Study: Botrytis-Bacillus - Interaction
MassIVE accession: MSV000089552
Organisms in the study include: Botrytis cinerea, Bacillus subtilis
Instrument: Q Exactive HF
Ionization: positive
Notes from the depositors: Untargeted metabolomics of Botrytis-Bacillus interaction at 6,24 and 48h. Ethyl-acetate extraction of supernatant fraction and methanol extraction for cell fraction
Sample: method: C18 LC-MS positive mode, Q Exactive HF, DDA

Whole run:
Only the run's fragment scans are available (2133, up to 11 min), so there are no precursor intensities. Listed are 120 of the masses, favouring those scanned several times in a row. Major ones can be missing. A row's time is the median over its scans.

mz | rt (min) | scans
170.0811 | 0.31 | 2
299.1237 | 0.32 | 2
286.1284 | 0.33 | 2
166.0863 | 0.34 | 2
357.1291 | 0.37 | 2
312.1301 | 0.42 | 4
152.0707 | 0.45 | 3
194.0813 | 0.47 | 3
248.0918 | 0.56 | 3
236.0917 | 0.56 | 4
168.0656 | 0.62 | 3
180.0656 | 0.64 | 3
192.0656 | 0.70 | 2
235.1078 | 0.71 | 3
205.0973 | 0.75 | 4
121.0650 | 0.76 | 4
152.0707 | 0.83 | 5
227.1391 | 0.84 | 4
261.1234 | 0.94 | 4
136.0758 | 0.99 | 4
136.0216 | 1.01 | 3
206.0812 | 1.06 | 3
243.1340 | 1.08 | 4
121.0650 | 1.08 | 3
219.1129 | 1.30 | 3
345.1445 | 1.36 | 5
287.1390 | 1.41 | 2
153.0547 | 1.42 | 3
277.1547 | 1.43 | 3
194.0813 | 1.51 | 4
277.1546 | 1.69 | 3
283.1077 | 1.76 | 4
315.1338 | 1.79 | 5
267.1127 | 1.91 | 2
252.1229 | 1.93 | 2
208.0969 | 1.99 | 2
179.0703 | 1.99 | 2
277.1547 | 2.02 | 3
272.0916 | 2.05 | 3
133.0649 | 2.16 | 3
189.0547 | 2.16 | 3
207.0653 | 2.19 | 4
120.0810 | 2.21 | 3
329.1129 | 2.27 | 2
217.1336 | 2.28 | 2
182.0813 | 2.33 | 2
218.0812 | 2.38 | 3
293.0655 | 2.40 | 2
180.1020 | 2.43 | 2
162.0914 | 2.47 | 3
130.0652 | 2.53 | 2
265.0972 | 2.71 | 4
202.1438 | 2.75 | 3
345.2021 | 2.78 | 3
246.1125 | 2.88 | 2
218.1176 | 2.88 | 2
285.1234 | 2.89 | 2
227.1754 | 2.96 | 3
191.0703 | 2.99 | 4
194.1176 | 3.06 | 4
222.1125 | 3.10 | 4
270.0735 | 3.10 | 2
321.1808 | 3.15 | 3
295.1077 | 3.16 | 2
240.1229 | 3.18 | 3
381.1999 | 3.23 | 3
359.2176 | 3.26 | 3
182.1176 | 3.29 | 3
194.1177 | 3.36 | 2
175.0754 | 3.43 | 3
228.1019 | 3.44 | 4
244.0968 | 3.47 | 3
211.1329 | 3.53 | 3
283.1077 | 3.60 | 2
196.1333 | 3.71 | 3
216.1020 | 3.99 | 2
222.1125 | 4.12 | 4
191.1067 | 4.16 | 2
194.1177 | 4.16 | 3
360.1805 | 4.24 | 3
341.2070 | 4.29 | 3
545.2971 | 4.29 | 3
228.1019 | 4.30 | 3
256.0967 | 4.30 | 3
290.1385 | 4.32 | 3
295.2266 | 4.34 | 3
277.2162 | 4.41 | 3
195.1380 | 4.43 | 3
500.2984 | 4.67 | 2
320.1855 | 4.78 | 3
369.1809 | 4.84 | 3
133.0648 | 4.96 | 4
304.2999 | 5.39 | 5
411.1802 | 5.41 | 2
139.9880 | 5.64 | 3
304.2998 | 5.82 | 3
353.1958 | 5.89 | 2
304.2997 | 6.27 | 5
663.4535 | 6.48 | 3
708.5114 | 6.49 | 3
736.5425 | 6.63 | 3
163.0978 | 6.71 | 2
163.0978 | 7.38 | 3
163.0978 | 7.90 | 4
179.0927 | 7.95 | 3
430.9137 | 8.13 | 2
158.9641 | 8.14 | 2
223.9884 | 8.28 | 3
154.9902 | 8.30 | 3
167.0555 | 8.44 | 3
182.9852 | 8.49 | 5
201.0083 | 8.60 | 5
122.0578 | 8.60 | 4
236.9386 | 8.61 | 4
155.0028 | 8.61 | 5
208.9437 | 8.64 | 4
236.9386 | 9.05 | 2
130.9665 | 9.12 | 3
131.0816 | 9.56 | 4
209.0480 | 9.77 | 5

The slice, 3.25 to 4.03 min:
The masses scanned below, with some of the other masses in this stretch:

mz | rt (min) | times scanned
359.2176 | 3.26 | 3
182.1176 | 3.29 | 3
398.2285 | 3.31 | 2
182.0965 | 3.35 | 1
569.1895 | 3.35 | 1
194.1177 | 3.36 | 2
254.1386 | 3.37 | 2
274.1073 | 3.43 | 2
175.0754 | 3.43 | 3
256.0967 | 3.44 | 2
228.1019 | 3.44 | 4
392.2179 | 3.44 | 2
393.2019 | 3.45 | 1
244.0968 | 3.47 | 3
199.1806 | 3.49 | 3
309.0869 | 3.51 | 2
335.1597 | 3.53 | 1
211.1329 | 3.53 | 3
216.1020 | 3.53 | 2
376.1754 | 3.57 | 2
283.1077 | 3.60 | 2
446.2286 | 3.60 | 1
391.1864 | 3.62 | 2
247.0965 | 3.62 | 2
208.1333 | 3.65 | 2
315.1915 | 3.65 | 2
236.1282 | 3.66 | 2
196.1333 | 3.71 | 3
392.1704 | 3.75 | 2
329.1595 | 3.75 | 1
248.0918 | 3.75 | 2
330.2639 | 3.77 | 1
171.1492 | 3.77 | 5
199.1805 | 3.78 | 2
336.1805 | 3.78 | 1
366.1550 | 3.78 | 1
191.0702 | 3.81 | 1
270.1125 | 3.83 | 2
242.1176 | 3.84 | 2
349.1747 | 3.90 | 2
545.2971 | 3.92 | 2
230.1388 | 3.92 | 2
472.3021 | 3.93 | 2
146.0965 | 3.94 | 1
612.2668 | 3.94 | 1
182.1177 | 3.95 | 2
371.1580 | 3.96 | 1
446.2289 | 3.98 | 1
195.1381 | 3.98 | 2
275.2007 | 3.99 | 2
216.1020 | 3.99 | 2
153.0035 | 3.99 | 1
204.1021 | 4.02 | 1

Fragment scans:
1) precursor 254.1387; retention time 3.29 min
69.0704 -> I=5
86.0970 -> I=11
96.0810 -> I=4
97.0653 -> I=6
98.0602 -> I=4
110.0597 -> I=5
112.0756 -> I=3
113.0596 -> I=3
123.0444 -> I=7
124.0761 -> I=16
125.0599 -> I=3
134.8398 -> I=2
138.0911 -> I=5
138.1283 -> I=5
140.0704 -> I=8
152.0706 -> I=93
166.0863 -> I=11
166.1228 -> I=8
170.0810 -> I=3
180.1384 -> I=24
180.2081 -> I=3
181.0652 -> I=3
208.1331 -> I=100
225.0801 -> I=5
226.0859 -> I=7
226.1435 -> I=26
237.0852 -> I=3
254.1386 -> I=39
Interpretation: The ion is C13H20NO4+. Confidence 0.99. Likely class: Carboxylic acids and derivatives.
Annotated peaks:
254.1386: precursor
226.1435: C12H20NO3+
208.1331: C12H18NO2+
180.1384: C11H18NO+
166.1228: C10H16NO+
166.0863: C9H12NO2+
152.0706: C8H10NO2+
140.0704: C7H10NO2+
138.1283: C9H16N+
138.0911: C8H12NO+
124.0761: C7H10NO+
123.0444: C7H7O2+
110.0597: C6H8NO+
97.0653: C6H9O+
86.0970: C5H12N+
69.0704: C5H9+

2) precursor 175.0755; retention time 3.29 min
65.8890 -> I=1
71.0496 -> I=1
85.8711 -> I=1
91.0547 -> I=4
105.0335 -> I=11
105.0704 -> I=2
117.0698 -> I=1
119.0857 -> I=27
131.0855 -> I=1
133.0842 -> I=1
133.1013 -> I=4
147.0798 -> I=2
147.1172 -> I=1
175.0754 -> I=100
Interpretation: The ion is C11H11O2+. Confidence 1.00.
Annotated peaks:
175.0754: precursor
147.0798: C10H11O+
131.0855: C10H11+
119.0857: C9H11+
117.0698: C9H9+
105.0704: C8H9+
105.0335: C7H5O+
91.0547: C7H7+

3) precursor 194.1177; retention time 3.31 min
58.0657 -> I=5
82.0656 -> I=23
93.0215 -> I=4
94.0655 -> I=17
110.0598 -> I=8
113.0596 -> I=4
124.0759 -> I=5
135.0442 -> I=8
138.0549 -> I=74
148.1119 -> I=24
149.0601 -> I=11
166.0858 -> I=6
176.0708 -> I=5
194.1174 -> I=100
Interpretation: The ion is C11H16NO2+. Possibly formed in the source. Confidence 1.00.
Annotated peaks:
194.1174: precursor
166.0858: C9H12NO2+
149.0601: C9H9O2+
148.1119: C10H14N+
138.0549: C7H8NO2+
135.0442: C8H7O2+
124.0759: C7H10NO+
113.0596: C6H9O2+
110.0598: C6H8NO+
94.0655: C6H8N+
82.0656: C5H8N+
58.0657: C3H8N+

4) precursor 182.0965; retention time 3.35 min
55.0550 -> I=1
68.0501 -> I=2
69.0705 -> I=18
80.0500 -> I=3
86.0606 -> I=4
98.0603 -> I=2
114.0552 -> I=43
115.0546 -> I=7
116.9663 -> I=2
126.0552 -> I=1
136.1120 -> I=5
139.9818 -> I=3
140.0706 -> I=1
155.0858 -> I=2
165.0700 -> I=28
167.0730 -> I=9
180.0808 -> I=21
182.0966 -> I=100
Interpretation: The ion is C13H12N+.

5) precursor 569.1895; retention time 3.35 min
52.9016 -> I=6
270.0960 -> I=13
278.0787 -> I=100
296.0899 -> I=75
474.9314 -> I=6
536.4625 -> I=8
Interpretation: Ion formula probably C30H30N2NaO8+. Confidence 0.75.
Annotated peaks:
296.0899: C15H15NNaO4+
278.0787: C15H13NNaO3+
270.0960: C10H17NNaO6+

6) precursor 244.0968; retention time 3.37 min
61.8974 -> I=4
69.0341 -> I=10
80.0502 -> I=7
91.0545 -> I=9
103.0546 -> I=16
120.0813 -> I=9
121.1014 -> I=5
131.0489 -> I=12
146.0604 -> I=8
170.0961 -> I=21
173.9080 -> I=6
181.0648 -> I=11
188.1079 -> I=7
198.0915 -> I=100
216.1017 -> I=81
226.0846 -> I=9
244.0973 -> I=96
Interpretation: The ion is C14H14NO3+. Confidence 1.00.
Annotated peaks:
244.0973: precursor
216.1017: C13H14NO2+
198.0915: C13H12NO+
188.1079: C12H14NO+
181.0648: C13H9O+
170.0961: C12H12N+
146.0604: C9H8NO+
131.0489: C9H7O+
120.0813: C8H10N+
103.0546: C8H7+
91.0545: C7H7+
80.0502: C5H6N+
69.0341: C4H5O+
Candidates for C14H13NO3 [M+H]+, with the chance of each:
2-(2-formylpyrrol-1-yl)-3-phenylpropanoic acid, O=Cc1cccn1C(Cc1ccccc1)C(=O)O: 0.18
none of these: 0.82

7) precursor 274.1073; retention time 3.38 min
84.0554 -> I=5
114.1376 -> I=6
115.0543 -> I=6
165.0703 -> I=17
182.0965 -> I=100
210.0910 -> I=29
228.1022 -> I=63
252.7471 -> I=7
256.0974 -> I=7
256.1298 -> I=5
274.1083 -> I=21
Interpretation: The ion is C15H16NO4+. Confidence 1.00.
Annotated peaks:
274.1083: precursor
256.0974: C15H14NO3+
228.1022: C14H14NO2+
210.0910: C14H12NO+
182.0965: C13H12N+
165.0703: C13H9+
115.0543: C9H7+

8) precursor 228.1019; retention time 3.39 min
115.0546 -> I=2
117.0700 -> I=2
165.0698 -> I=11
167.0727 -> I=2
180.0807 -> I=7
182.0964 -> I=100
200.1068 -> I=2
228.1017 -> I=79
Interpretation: The ion is C14H14NO2+. Confidence 1.00.
Annotated peaks:
228.1017: precursor
182.0964: C13H12N+
180.0807: C13H10N+
165.0698: C13H9+

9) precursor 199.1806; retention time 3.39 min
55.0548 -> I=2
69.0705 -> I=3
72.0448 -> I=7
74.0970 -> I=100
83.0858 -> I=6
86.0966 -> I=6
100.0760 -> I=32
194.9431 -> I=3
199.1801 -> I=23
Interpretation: C11H23N2O+; most likely C11H22N2O as [M+H]+. No structure assigned. Confidence 0.96. Likely class: Organic carbonic acids and derivatives.
Annotated peaks:
199.1801: precursor
100.0760: C5H10NO+
86.0966: C5H12N+
83.0858: C6H11+
74.0970: C4H12N+
72.0448: C3H6NO+
Candidates for C11H22N2O [M+H]+, with the chance of each:
3-cyclohexyl-1,1-diethylurea, CCN(CC)C(=O)NC1CCCCC1: 0.20
none of these: 0.80

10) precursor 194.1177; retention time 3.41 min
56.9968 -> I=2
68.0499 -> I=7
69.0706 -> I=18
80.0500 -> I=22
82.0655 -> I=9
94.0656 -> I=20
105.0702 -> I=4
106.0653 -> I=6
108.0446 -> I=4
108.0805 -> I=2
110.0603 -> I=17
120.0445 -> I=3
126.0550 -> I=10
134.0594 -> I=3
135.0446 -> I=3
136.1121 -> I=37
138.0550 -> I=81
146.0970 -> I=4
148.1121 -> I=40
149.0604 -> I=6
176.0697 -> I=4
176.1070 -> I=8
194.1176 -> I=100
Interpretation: The ion is C11H16NO2+. Confidence 1.00.
Annotated peaks:
194.1176: precursor
176.1070: C11H14NO+
149.0604: C9H9O2+
148.1121: C10H14N+
146.0970: C10H12N+
138.0550: C7H8NO2+
136.1121: C9H14N+
126.0550: C6H8NO2+
110.0603: C6H8NO+
108.0446: C6H6NO+
106.0653: C7H8N+
105.0702: C8H9+
94.0656: C6H8N+
82.0655: C5H8N+
80.0500: C5H6N+
69.0706: C5H9+
68.0499: C4H6N+

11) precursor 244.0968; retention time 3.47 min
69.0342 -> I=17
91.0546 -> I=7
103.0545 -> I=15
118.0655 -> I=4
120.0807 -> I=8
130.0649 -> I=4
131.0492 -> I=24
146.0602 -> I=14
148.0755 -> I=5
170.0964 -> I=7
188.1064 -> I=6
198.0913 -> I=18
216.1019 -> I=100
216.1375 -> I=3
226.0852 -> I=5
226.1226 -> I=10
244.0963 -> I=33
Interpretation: The ion is C14H14NO3+. Confidence 1.00.
Annotated peaks:
244.0963: precursor
216.1019: C13H14NO2+
198.0913: C13H12NO+
188.1064: C12H14NO+
170.0964: C12H12N+
148.0755: C9H10NO+
146.0602: C9H8NO+
131.0492: C9H7O+
120.0807: C8H10N+
103.0545: C8H7+
91.0546: C7H7+
69.0342: C4H5O+

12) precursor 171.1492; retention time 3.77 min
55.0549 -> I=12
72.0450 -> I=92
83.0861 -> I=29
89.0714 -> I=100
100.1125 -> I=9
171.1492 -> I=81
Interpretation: C9H19N2O+; most likely C9H18N2O as [M+H]+. No structure assigned. Confidence 0.90.
Annotated peaks:
171.1492: precursor
100.1125: C6H14N+
89.0714: C3H9N2O+
83.0861: C6H11+
72.0450: C3H6NO+
55.0549: C4H7+
Candidates for C9H18N2O [M+H]+, with the chance of each:
3-Cyclohexyl-1,1-dimethylurea, CN(C)C(=O)NC1CCCCC1: 0.28
none of these: 0.72

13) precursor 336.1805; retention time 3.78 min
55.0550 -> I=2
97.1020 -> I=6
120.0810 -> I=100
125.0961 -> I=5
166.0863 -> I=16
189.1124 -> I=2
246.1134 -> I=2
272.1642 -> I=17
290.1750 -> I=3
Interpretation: C18H26NO5+; most likely C18H25NO5 as [M+H]+. No structure assigned. Confidence 0.99. Likely class: Carboxylic acids and derivatives.
Annotated peaks:
272.1642: C17H22NO2+
166.0863: C9H12NO2+
125.0961: C8H13O+
120.0810: C8H10N+
97.1020: C7H13+
Candidates for C18H25NO5 [M+H]+, with the chance of each:
9-[[(1S)-1-carboxy-2-phenylethyl]amino]-9-oxononanoic acid, O=C(O)CCCCCCCC(=O)NC(Cc1ccccc1)C(=O)O (in silico): 0.21
none of these: 0.79

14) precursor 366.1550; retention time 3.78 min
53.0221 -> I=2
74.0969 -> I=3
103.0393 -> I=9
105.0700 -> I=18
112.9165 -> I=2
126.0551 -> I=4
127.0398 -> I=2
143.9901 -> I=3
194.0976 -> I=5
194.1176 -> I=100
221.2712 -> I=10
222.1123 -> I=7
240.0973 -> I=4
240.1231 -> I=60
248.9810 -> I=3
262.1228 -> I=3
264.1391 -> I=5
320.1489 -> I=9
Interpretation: C18H24NO7+; most likely C18H23NO7 as [M+H]+. No structure assigned. Confidence 0.81. Likely class: Carboxylic acids and derivatives.
Annotated peaks:
240.1231: C12H18NO4+
222.1123: C12H16NO3+
194.1176: C11H16NO2+
194.0976: C14H12N+
105.0700: C8H9+
103.0393: C4H7O3+

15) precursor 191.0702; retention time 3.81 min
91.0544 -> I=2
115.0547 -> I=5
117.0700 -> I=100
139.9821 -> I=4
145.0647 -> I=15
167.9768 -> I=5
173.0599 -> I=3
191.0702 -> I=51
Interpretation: The ion is C11H11O3+. Confidence 1.00.
Annotated peaks:
191.0702: precursor
145.0647: C10H9O+
117.0700: C9H9+
115.0547: C9H7+

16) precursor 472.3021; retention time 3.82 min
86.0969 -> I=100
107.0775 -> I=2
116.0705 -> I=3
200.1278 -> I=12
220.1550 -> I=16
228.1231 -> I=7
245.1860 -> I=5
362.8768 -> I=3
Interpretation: The ion is C23H42N3O7+. Confidence 0.98.
Annotated peaks:
245.1860: C12H25N2O3+
228.1231: C11H18NO4+
220.1550: C10H22NO4+
200.1278: C10H18NO3+
86.0969: C5H12N+

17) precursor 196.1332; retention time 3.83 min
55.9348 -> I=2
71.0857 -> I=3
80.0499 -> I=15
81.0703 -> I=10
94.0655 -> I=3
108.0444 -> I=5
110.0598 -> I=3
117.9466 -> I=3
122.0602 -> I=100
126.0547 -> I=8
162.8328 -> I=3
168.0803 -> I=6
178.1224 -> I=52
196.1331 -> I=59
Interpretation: The ion is C11H18NO2+. Confidence 1.00.
Annotated peaks:
196.1331: precursor
178.1224: C11H16NO+
126.0547: C6H8NO2+
122.0602: C7H8NO+
108.0444: C6H6NO+
81.0703: C6H9+
80.0499: C5H6N+

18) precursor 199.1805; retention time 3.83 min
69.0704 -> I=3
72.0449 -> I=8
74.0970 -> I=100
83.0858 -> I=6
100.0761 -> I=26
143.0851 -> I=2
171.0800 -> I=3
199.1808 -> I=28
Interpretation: C11H23N2O+; most likely C11H22N2O as [M+H]+. No structure assigned. Confidence 0.95. Likely class: Organic carbonic acids and derivatives.
Annotated peaks:
199.1808: precursor
100.0761: C5H10NO+
83.0858: C6H11+
74.0970: C4H12N+
72.0449: C3H6NO+
Candidates for C11H22N2O [M+H]+, with the chance of each:
3-cyclohexyl-1,1-diethylurea, CCN(CC)C(=O)NC1CCCCC1: 0.20
none of these: 0.80

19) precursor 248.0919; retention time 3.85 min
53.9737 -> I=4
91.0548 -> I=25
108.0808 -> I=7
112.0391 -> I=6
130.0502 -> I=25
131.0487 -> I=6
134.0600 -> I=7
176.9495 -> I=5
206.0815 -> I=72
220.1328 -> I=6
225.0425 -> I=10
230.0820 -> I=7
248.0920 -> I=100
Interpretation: The ion is C13H14NO4+. Confidence 0.99.
Annotated peaks:
248.0920: precursor
230.0820: C13H12NO3+
206.0815: C11H12NO3+
134.0600: C8H8NO+
131.0487: C9H7O+
130.0502: C5H8NO3+
112.0391: C5H6NO2+
108.0808: C7H10N+
91.0548: C7H7+

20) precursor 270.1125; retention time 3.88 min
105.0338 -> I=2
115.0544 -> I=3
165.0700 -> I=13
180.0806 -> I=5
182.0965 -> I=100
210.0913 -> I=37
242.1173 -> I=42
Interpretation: C16H16NO3+; most likely C16H15NO3 as [M+H]+. No structure assigned. Confidence 0.98.
Annotated peaks:
242.1173: C15H16NO2+
210.0913: C14H12NO+
182.0965: C13H12N+
180.0806: C13H10N+
165.0700: C13H9+

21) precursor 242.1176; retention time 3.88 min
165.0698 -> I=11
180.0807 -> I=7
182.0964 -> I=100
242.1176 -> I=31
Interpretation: C15H16NO2+; most likely C15H15NO2 as [M+H]+. No structure assigned. Confidence 0.97.
Annotated peaks:
242.1176: precursor
182.0964: C13H12N+
180.0807: C13H10N+
165.0698: C13H9+

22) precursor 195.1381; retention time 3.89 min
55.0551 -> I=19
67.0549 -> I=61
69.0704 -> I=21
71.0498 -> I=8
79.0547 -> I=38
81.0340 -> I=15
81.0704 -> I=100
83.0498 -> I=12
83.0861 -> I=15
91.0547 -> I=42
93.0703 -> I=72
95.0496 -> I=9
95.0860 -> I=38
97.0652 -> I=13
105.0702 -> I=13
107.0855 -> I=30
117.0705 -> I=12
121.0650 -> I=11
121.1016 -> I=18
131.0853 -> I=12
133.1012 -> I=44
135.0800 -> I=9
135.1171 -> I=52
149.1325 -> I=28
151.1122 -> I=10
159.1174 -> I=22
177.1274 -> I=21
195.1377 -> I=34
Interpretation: The ion is C12H19O2+. Confidence 1.00.
Annotated peaks:
195.1377: precursor
177.1274: C12H17O+
159.1174: C12H15+
151.1122: C10H15O+
149.1325: C11H17+
135.1171: C10H15+
135.0800: C9H11O+
133.1012: C10H13+
131.0853: C10H11+
121.1016: C9H13+
121.0650: C8H9O+
117.0705: C9H9+
107.0855: C8H11+
105.0702: C8H9+
97.0652: C6H9O+
95.0860: C7H11+
95.0496: C6H7O+
93.0703: C7H9+
91.0547: C7H7+
83.0861: C6H11+
83.0498: C5H7O+
81.0704: C6H9+
81.0340: C5H5O+
79.0547: C6H7+
71.0498: C4H7O+
69.0704: C5H9+
67.0549: C5H7+
55.0551: C4H7+

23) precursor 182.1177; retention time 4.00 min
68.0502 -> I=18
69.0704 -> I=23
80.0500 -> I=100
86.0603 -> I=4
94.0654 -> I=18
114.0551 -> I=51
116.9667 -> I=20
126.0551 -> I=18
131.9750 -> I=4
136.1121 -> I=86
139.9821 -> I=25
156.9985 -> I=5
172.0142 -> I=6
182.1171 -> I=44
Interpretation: The ion is C10H16NO2+. Confidence 1.00. Likely class: Carboxylic acids and derivatives. Possibly formed in the source.
Annotated peaks:
182.1171: precursor
136.1121: C9H14N+
126.0551: C6H8NO2+
114.0551: C5H8NO2+
94.0654: C6H8N+
80.0500: C5H6N+
69.0704: C5H9+
68.0502: C4H6N+

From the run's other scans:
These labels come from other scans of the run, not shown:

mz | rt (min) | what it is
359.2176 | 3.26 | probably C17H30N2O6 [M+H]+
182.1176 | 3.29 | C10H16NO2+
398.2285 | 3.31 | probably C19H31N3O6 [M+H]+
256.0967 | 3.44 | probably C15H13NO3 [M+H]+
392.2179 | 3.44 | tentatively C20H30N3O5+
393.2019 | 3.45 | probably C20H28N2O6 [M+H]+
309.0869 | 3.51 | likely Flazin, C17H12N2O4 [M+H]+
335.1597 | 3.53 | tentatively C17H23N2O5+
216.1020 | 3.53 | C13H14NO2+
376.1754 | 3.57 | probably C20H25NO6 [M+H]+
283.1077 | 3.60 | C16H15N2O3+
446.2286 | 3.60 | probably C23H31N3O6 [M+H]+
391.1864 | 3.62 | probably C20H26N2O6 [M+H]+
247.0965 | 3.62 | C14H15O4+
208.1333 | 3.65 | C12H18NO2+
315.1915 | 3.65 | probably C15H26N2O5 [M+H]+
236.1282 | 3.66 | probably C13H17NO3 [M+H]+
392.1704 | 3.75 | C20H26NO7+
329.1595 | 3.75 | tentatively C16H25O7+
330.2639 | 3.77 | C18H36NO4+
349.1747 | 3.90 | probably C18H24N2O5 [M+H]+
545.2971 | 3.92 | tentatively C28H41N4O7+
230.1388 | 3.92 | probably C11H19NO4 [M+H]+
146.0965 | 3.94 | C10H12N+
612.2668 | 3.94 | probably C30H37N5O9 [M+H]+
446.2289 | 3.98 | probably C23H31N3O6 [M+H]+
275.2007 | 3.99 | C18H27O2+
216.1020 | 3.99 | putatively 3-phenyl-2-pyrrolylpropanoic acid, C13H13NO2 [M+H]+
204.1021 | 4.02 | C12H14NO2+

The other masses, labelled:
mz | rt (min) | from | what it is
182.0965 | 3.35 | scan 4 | probably C13H12N+
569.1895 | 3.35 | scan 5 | tentatively C30H30N2NaO8+
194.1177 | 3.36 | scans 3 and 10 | C11H16NO2+
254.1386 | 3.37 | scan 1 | C13H20NO4+
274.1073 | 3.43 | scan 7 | C15H16NO4+
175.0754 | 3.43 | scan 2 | C11H11O2+
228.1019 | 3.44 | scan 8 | C14H14NO2+
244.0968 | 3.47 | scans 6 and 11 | C14H14NO3+
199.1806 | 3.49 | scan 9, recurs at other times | probably C11H22N2O [M+H]+ (perhaps background, or a peak's tail)
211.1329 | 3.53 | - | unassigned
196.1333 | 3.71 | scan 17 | C11H18NO2+
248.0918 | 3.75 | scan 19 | C13H14NO4+
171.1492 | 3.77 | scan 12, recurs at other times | probably C9H18N2O [M+H]+ (perhaps background, or a peak's tail)
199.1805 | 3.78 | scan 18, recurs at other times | probably C11H22N2O [M+H]+ (perhaps background, or a peak's tail)
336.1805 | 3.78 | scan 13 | probably C18H25NO5 [M+H]+
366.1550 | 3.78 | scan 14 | probably C18H23NO7 [M+H]+
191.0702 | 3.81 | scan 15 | C11H11O3+
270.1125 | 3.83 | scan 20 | probably C16H15NO3 [M+H]+
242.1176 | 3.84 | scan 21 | probably C15H15NO2 [M+H]+
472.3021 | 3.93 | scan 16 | C23H42N3O7+
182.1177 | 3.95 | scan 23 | C10H16NO2+
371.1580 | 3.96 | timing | probably [M+Na]+ of the molecule that gives 349.1747 (C18H24N2O5)
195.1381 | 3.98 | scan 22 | C12H19O2+
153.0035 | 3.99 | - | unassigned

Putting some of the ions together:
- At 3.90 min, 2 masses probably come from one molecule, C18H24N2O5: 349.1747 [M+H]+ and 371.1580 [M+Na]+.